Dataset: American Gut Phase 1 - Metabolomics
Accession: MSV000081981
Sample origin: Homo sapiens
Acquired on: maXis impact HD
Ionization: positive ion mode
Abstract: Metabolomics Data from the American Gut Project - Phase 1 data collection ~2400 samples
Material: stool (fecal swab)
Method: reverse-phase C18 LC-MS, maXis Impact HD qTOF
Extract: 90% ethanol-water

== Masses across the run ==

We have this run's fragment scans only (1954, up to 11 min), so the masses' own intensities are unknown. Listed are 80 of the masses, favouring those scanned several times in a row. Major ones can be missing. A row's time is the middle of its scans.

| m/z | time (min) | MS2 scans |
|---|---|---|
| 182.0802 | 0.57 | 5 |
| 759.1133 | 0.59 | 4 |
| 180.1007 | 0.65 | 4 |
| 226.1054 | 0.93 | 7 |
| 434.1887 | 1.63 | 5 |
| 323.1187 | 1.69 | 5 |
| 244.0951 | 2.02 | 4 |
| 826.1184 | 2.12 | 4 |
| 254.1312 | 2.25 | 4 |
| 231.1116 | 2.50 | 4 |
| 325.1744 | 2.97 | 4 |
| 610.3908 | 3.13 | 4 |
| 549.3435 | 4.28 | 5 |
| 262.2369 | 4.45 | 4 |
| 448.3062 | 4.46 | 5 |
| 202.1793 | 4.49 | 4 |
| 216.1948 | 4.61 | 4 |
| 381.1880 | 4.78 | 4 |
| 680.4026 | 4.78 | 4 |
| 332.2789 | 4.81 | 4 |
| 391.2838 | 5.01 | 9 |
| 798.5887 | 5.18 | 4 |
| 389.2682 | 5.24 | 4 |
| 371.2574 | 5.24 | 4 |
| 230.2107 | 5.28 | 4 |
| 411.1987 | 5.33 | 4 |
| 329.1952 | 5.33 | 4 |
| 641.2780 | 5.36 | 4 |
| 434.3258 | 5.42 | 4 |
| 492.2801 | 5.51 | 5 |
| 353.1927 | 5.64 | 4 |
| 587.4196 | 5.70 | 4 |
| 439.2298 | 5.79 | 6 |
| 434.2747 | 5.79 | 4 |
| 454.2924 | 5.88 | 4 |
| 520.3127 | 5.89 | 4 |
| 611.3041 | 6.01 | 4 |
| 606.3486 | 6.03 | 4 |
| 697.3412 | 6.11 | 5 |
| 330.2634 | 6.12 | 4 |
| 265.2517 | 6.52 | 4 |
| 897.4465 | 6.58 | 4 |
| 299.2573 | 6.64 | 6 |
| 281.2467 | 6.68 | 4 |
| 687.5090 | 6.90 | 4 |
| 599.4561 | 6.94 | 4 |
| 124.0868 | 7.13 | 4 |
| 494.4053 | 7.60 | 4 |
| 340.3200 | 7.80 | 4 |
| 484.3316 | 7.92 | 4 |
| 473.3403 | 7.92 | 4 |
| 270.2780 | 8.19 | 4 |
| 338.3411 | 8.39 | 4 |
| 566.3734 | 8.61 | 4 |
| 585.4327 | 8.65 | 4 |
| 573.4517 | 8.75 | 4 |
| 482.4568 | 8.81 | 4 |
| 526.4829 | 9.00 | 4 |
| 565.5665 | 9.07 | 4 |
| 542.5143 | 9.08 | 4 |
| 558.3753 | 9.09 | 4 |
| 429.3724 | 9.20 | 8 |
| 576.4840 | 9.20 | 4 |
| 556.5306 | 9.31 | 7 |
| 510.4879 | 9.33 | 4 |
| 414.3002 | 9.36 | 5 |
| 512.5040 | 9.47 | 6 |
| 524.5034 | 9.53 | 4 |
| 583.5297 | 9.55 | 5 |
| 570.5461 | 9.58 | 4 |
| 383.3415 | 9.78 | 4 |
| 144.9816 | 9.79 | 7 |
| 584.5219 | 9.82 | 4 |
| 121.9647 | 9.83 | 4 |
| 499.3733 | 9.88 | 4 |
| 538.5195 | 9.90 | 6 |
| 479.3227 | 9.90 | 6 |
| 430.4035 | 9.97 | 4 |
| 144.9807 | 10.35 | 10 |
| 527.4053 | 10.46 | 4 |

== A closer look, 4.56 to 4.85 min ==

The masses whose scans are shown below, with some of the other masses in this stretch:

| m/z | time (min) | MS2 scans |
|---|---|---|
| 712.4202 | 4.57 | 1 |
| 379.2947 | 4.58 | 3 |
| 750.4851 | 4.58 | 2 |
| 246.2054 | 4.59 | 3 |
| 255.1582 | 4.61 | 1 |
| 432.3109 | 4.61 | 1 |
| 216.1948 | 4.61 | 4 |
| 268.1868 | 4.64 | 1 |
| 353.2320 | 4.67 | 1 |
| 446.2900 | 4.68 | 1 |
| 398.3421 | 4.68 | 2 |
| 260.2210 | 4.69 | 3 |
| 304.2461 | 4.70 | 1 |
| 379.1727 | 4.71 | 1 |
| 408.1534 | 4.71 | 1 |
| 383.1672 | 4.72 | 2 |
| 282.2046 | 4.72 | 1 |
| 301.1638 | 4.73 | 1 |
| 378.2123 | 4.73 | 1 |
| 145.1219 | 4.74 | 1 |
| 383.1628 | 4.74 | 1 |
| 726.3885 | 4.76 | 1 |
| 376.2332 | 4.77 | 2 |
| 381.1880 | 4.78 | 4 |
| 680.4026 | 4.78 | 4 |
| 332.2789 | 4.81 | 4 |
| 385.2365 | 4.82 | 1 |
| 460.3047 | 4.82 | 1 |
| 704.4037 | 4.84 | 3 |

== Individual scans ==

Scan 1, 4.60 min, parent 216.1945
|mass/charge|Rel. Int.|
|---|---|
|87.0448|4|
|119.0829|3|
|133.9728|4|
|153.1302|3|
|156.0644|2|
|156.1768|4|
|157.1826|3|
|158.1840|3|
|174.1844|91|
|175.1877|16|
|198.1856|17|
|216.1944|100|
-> C12H26NO2+; most likely C12H25NO2 as [M+H]+. No structure assigned. This scan alone may not settle the call. (p = 0.91).
Peak assignments:
- 216.1944: precursor
- 174.1844: C10H24NO+ loss of C2H2O
Chance of each structure for C12H25NO2 [M+H]+:
- CC(=O)NCCCCCCCCCCO (in silico) (0.13)
- CCCCCCCCN(CCO)C(C)=O (in silico) (0.04)
- other (0.83)

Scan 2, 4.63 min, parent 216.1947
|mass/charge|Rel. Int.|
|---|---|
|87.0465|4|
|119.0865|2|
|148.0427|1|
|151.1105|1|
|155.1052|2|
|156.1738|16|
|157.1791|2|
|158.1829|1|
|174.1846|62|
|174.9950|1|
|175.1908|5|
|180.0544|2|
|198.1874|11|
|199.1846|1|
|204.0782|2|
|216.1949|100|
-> C12H26NO2+; most likely C12H25NO2 as [M+H]+. No structure assigned. This scan alone may not settle the call. (p = 0.90).
Peak assignments:
- 216.1949: precursor
- 174.1846: C10H24NO+ loss of C2H2O
- 156.1738: C10H22N+ loss of C2H4O2
Chance of each structure for C12H25NO2 [M+H]+:
- CC(=O)NCCCCCCCCCCO (in silico) (0.13)
- CCCCCCCCN(CCO)C(C)=O (in silico) (0.04)
- other (0.83)

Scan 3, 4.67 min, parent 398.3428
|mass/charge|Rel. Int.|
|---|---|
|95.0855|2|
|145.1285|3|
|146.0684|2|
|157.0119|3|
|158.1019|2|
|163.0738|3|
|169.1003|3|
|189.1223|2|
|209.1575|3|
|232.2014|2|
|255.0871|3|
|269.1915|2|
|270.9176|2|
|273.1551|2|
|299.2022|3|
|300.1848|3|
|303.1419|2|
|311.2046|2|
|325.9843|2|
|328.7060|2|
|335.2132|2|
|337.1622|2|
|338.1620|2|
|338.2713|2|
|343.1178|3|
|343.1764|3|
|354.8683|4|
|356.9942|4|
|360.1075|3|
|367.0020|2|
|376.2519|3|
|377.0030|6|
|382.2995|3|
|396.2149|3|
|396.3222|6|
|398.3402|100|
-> Ion formula probably C27H44NO+. This scan alone may not settle the call.

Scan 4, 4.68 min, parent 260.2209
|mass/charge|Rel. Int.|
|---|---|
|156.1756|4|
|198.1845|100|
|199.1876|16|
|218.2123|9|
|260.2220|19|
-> C14H30NO3+; most likely C14H29NO3 as [M+H]+. No structure assigned. This scan alone may not settle the call. (p = 0.75).
Peak assignments:
- 260.2220: precursor
- 198.1845: C12H24NO+ loss of C2H6O2
Chance of each structure for C14H29NO3 [M+H]+:
- N-[2-(2-hydroxyethoxy)ethyl]decanamide, CCCCCCCCCC(=O)NCCOCCO (0.14)
- N-[2-(2-hydroxyethoxy)ethyl]-N-octylacetamide, CCCCCCCCN(CCOCCO)C(C)=O (0.05)
- N-[3-(2-hydroxyethoxy)propyl]nonanamide, CCCCCCCCC(=O)NCCCOCCO (0.04)
- other (0.77)

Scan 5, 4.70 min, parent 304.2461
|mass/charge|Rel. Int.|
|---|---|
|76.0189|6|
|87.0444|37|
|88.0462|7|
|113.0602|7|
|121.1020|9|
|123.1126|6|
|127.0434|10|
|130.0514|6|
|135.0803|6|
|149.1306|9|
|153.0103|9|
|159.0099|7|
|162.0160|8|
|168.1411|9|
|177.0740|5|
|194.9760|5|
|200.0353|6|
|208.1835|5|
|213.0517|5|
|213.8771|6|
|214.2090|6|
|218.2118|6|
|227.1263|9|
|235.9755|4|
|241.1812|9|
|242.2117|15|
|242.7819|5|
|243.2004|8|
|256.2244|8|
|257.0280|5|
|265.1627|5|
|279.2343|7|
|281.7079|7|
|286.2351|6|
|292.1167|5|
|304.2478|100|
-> Mass differences fit H2O to 286.2351. Tentative formulas, best first: C16H34NO4+ 0.60. If right, neutral C16H33NO4, [M+H]+. Under C16H34NO4+: assigned product ions: 286.2351 C16H32NO3+, 256.2244 C15H30NO2+, 242.2117 C14H28NO2+, 149.1306 C11H17+, 135.0803 C9H11O+, 113.0602 C6H9O2+, 87.0444 C4H7O2+. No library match.

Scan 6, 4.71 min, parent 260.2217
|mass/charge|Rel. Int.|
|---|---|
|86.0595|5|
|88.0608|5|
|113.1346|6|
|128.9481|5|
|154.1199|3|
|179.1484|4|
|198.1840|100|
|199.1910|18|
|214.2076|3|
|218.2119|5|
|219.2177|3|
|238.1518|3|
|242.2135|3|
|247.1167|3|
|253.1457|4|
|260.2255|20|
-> C14H30NO3+; most likely C14H29NO3 as [M+H]+. No structure assigned. This scan alone may not settle the call. (p = 0.73).
Peak assignments:
- 198.1840: C12H24NO+ loss of C2H6O2
- 86.0595: C4H8NO+ loss of C10H22O2
Chance of each structure for C14H29NO3 [M+H]+:
- N-[2-(2-hydroxyethoxy)ethyl]decanamide, CCCCCCCCCC(=O)NCCOCCO (0.14)
- N-[2-(2-hydroxyethoxy)ethyl]-N-octylacetamide, CCCCCCCCN(CCOCCO)C(C)=O (0.05)
- N-[3-(2-hydroxyethoxy)propyl]nonanamide, CCCCCCCCC(=O)NCCCOCCO (0.04)
- other (0.77)

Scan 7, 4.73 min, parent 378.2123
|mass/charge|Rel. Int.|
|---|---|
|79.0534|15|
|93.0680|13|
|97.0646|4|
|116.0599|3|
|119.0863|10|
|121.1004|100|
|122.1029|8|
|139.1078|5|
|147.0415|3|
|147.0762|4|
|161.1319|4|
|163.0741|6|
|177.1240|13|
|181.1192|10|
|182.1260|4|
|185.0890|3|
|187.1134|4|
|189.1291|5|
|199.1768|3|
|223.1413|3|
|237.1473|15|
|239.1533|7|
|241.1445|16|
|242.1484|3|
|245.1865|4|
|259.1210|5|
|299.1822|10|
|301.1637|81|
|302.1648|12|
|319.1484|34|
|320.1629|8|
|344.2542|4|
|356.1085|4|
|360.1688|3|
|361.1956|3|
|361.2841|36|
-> C17H32NO8+; most likely C17H28O8 as [M+NH4]+. No structure assigned. (p = 0.94).
Peak assignments:
- 301.1637: C15H25O6+ loss of C2H7NO2
- 299.1822: C16H27O5+ loss of CH5NO3
- 241.1445: C16H19NO+•
- 237.1473: C14H21O3+
- 163.0741: C10H11O2+
- 161.1319: C12H17+
- 121.1004: C9H13+
- 97.0646: C6H9O+
- 79.0534: C6H7+

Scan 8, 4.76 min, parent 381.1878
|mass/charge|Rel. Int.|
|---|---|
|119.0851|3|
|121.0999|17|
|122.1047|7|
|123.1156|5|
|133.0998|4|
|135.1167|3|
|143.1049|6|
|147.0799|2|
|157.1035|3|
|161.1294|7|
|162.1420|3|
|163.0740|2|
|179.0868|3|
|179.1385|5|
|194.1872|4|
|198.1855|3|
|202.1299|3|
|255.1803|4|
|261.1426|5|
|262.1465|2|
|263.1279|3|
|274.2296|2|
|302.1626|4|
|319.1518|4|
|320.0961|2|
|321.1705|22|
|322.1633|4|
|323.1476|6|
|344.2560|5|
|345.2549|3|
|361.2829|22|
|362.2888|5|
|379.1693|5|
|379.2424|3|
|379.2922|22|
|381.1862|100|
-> C18H30NaO7+; most likely C18H30O7 as [M+Na]+. No structure assigned.

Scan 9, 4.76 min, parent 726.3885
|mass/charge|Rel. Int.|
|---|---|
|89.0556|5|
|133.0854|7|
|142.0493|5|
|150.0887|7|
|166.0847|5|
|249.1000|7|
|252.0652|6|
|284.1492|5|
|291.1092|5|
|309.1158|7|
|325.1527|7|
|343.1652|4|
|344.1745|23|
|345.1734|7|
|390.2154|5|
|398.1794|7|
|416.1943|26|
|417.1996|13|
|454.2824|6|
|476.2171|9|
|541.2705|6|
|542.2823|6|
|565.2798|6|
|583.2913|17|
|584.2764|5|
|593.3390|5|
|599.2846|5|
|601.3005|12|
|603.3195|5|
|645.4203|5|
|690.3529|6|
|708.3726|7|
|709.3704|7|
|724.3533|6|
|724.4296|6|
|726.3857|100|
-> Mass differences fit H2O to 708.3726. Small ions: 142.0493 C6H8NO3+. No confident formula. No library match.

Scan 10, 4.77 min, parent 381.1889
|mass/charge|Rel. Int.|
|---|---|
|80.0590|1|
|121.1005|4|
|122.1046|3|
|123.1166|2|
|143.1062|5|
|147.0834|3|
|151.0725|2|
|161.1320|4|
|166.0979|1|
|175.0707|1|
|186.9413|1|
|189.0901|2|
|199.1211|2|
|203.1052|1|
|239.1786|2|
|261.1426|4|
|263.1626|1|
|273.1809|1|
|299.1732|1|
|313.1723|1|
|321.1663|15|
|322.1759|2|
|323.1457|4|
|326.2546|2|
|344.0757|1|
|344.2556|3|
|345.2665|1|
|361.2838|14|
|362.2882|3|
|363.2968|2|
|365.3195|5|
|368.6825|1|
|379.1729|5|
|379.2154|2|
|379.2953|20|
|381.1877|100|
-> C18H30NaO7+; most likely C18H30O7 as [M+Na]+. No structure assigned.

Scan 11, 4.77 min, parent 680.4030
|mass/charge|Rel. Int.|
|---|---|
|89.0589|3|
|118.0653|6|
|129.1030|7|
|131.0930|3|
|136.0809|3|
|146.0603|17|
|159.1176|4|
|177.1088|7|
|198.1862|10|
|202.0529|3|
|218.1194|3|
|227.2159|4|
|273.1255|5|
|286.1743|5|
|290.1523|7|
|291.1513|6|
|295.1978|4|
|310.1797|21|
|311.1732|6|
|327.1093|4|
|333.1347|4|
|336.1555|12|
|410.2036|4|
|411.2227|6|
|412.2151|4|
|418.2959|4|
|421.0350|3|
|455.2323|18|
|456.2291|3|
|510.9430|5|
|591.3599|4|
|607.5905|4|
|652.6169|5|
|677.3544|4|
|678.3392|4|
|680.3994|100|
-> Small ions: 118.0653 C8H8N+, 89.0589 C4H9O2+. No confident formula. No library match.

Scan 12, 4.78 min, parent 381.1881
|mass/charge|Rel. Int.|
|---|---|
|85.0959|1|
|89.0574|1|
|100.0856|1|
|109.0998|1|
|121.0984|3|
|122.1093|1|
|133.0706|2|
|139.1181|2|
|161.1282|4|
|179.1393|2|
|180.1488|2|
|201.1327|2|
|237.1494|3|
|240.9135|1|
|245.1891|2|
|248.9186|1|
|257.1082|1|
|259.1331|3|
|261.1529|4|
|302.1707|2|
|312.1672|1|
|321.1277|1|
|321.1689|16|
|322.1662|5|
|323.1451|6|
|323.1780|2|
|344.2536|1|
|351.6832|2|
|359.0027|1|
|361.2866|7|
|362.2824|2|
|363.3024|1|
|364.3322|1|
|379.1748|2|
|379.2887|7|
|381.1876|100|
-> Ion formula probably C18H30NaO7+. This scan alone may not settle the call. (p = 0.80).
Peak assignments:
- 381.1876: precursor
- 321.1689: C18H25O5+
- 321.1277: C15H22NaO6+ loss of C3H8O
- 259.1331: C16H19O3+
- 245.1891: C17H25O+
- 179.1393: C10H20NaO+
- 109.0998: C8H13+

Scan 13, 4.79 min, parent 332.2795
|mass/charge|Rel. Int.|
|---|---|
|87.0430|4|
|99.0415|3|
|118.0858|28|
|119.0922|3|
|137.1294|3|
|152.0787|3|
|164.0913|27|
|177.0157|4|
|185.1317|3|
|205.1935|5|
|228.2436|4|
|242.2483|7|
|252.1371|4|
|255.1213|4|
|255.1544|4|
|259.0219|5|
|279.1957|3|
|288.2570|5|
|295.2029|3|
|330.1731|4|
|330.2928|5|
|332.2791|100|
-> Ion formula probably C18H38NO4+. This scan alone may not settle the call. (p = 0.84).
Peak assignments:
- 332.2791: precursor
- 205.1935: C15H25+
- 164.0913: C6H14NO4+ loss of C12H24
- 87.0430: C4H7O2+

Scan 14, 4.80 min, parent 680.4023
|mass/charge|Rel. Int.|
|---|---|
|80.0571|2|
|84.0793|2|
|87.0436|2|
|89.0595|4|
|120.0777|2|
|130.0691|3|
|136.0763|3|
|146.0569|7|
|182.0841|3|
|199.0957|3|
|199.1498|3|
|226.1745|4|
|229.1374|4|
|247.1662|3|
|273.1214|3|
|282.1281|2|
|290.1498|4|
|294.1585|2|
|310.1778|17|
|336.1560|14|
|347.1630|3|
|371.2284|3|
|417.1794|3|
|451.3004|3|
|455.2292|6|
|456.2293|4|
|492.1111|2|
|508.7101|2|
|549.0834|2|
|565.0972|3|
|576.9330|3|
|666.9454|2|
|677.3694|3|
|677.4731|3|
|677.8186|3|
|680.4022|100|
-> Small ions: 89.0595 C4H9O2+, 87.0436 C4H7O2+, 84.0793 C5H10N+. No confident formula. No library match.

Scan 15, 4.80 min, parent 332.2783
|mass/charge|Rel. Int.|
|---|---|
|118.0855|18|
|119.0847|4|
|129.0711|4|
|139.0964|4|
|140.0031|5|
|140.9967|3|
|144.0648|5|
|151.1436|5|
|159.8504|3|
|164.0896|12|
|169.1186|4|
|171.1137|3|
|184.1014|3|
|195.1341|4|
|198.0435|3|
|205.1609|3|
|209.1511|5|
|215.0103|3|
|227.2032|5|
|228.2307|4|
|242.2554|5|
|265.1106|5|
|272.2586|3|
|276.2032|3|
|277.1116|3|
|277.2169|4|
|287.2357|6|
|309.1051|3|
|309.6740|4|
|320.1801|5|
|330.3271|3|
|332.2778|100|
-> Ion formula probably C18H38NO4+.

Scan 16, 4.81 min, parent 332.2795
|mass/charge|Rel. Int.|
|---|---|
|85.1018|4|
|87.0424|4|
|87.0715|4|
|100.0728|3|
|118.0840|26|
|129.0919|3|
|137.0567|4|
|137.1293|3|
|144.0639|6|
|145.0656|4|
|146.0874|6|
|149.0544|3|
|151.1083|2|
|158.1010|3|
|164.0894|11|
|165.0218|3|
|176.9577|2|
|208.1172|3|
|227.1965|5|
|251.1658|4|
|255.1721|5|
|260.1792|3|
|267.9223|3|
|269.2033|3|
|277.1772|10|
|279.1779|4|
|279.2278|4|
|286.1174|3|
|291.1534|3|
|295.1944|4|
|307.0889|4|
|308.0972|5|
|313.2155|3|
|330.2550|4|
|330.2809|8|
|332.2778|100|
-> Ion formula probably C18H38NO4+. This scan alone may not settle the call.

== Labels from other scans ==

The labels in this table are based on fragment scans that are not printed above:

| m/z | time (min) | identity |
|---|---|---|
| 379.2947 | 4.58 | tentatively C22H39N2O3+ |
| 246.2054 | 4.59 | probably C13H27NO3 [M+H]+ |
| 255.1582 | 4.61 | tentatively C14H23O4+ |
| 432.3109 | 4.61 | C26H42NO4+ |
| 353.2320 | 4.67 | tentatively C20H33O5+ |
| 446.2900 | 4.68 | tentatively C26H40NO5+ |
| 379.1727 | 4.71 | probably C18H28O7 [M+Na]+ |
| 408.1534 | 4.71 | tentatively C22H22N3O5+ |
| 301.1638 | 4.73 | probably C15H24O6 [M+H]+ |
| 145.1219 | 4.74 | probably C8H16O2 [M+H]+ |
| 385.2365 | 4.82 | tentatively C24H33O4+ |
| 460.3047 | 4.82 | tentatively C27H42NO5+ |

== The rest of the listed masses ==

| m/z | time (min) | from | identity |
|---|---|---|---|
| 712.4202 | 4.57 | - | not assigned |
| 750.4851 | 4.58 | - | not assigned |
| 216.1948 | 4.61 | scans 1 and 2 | probably C12H25NO2 [M+H]+ |
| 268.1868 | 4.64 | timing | probably [M+Na]+ of the molecule that gives 246.2054 (C13H27NO3) |
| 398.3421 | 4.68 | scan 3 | tentatively C27H44NO+ |
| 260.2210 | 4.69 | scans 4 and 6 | probably C14H29NO3 [M+H]+ |
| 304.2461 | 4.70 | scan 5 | not assigned |
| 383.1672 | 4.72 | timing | probably [M+Na]+ of the molecule that gives 378.2123 (C17H28O8) |
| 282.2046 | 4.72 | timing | probably [M+Na]+ of the molecule that gives 260.2210 (C14H29NO3) |
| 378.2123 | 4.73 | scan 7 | probably C17H28O8 [M+NH4]+ |
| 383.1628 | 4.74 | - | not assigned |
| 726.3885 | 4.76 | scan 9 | not assigned |
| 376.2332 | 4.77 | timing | probably [M+NH4]+ of the molecule that gives 381.1880 (C18H30O7) |
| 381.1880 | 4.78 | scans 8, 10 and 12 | probably C18H30O7 [M+Na]+ |
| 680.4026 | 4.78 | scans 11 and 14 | not assigned |
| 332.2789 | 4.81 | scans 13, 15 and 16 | tentatively C18H38NO4+ |
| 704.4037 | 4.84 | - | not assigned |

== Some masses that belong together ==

- At 4.59 min, 2 masses probably come from one molecule, C13H27NO3: 246.2054 [M+H]+ and 268.1868 [M+Na]+.
- At 4.69 min, 2 masses probably come from one molecule, C14H29NO3: 260.2210 [M+H]+ and 282.2046 [M+Na]+.
- At 4.73 min, 2 masses probably come from one molecule, C17H28O8: 378.2123 [M+NH4]+ and 383.1672 [M+Na]+.
- At 4.78 min, 2 masses probably come from one molecule, C18H30O7: 381.1880 [M+Na]+ and 376.2332 [M+NH4]+.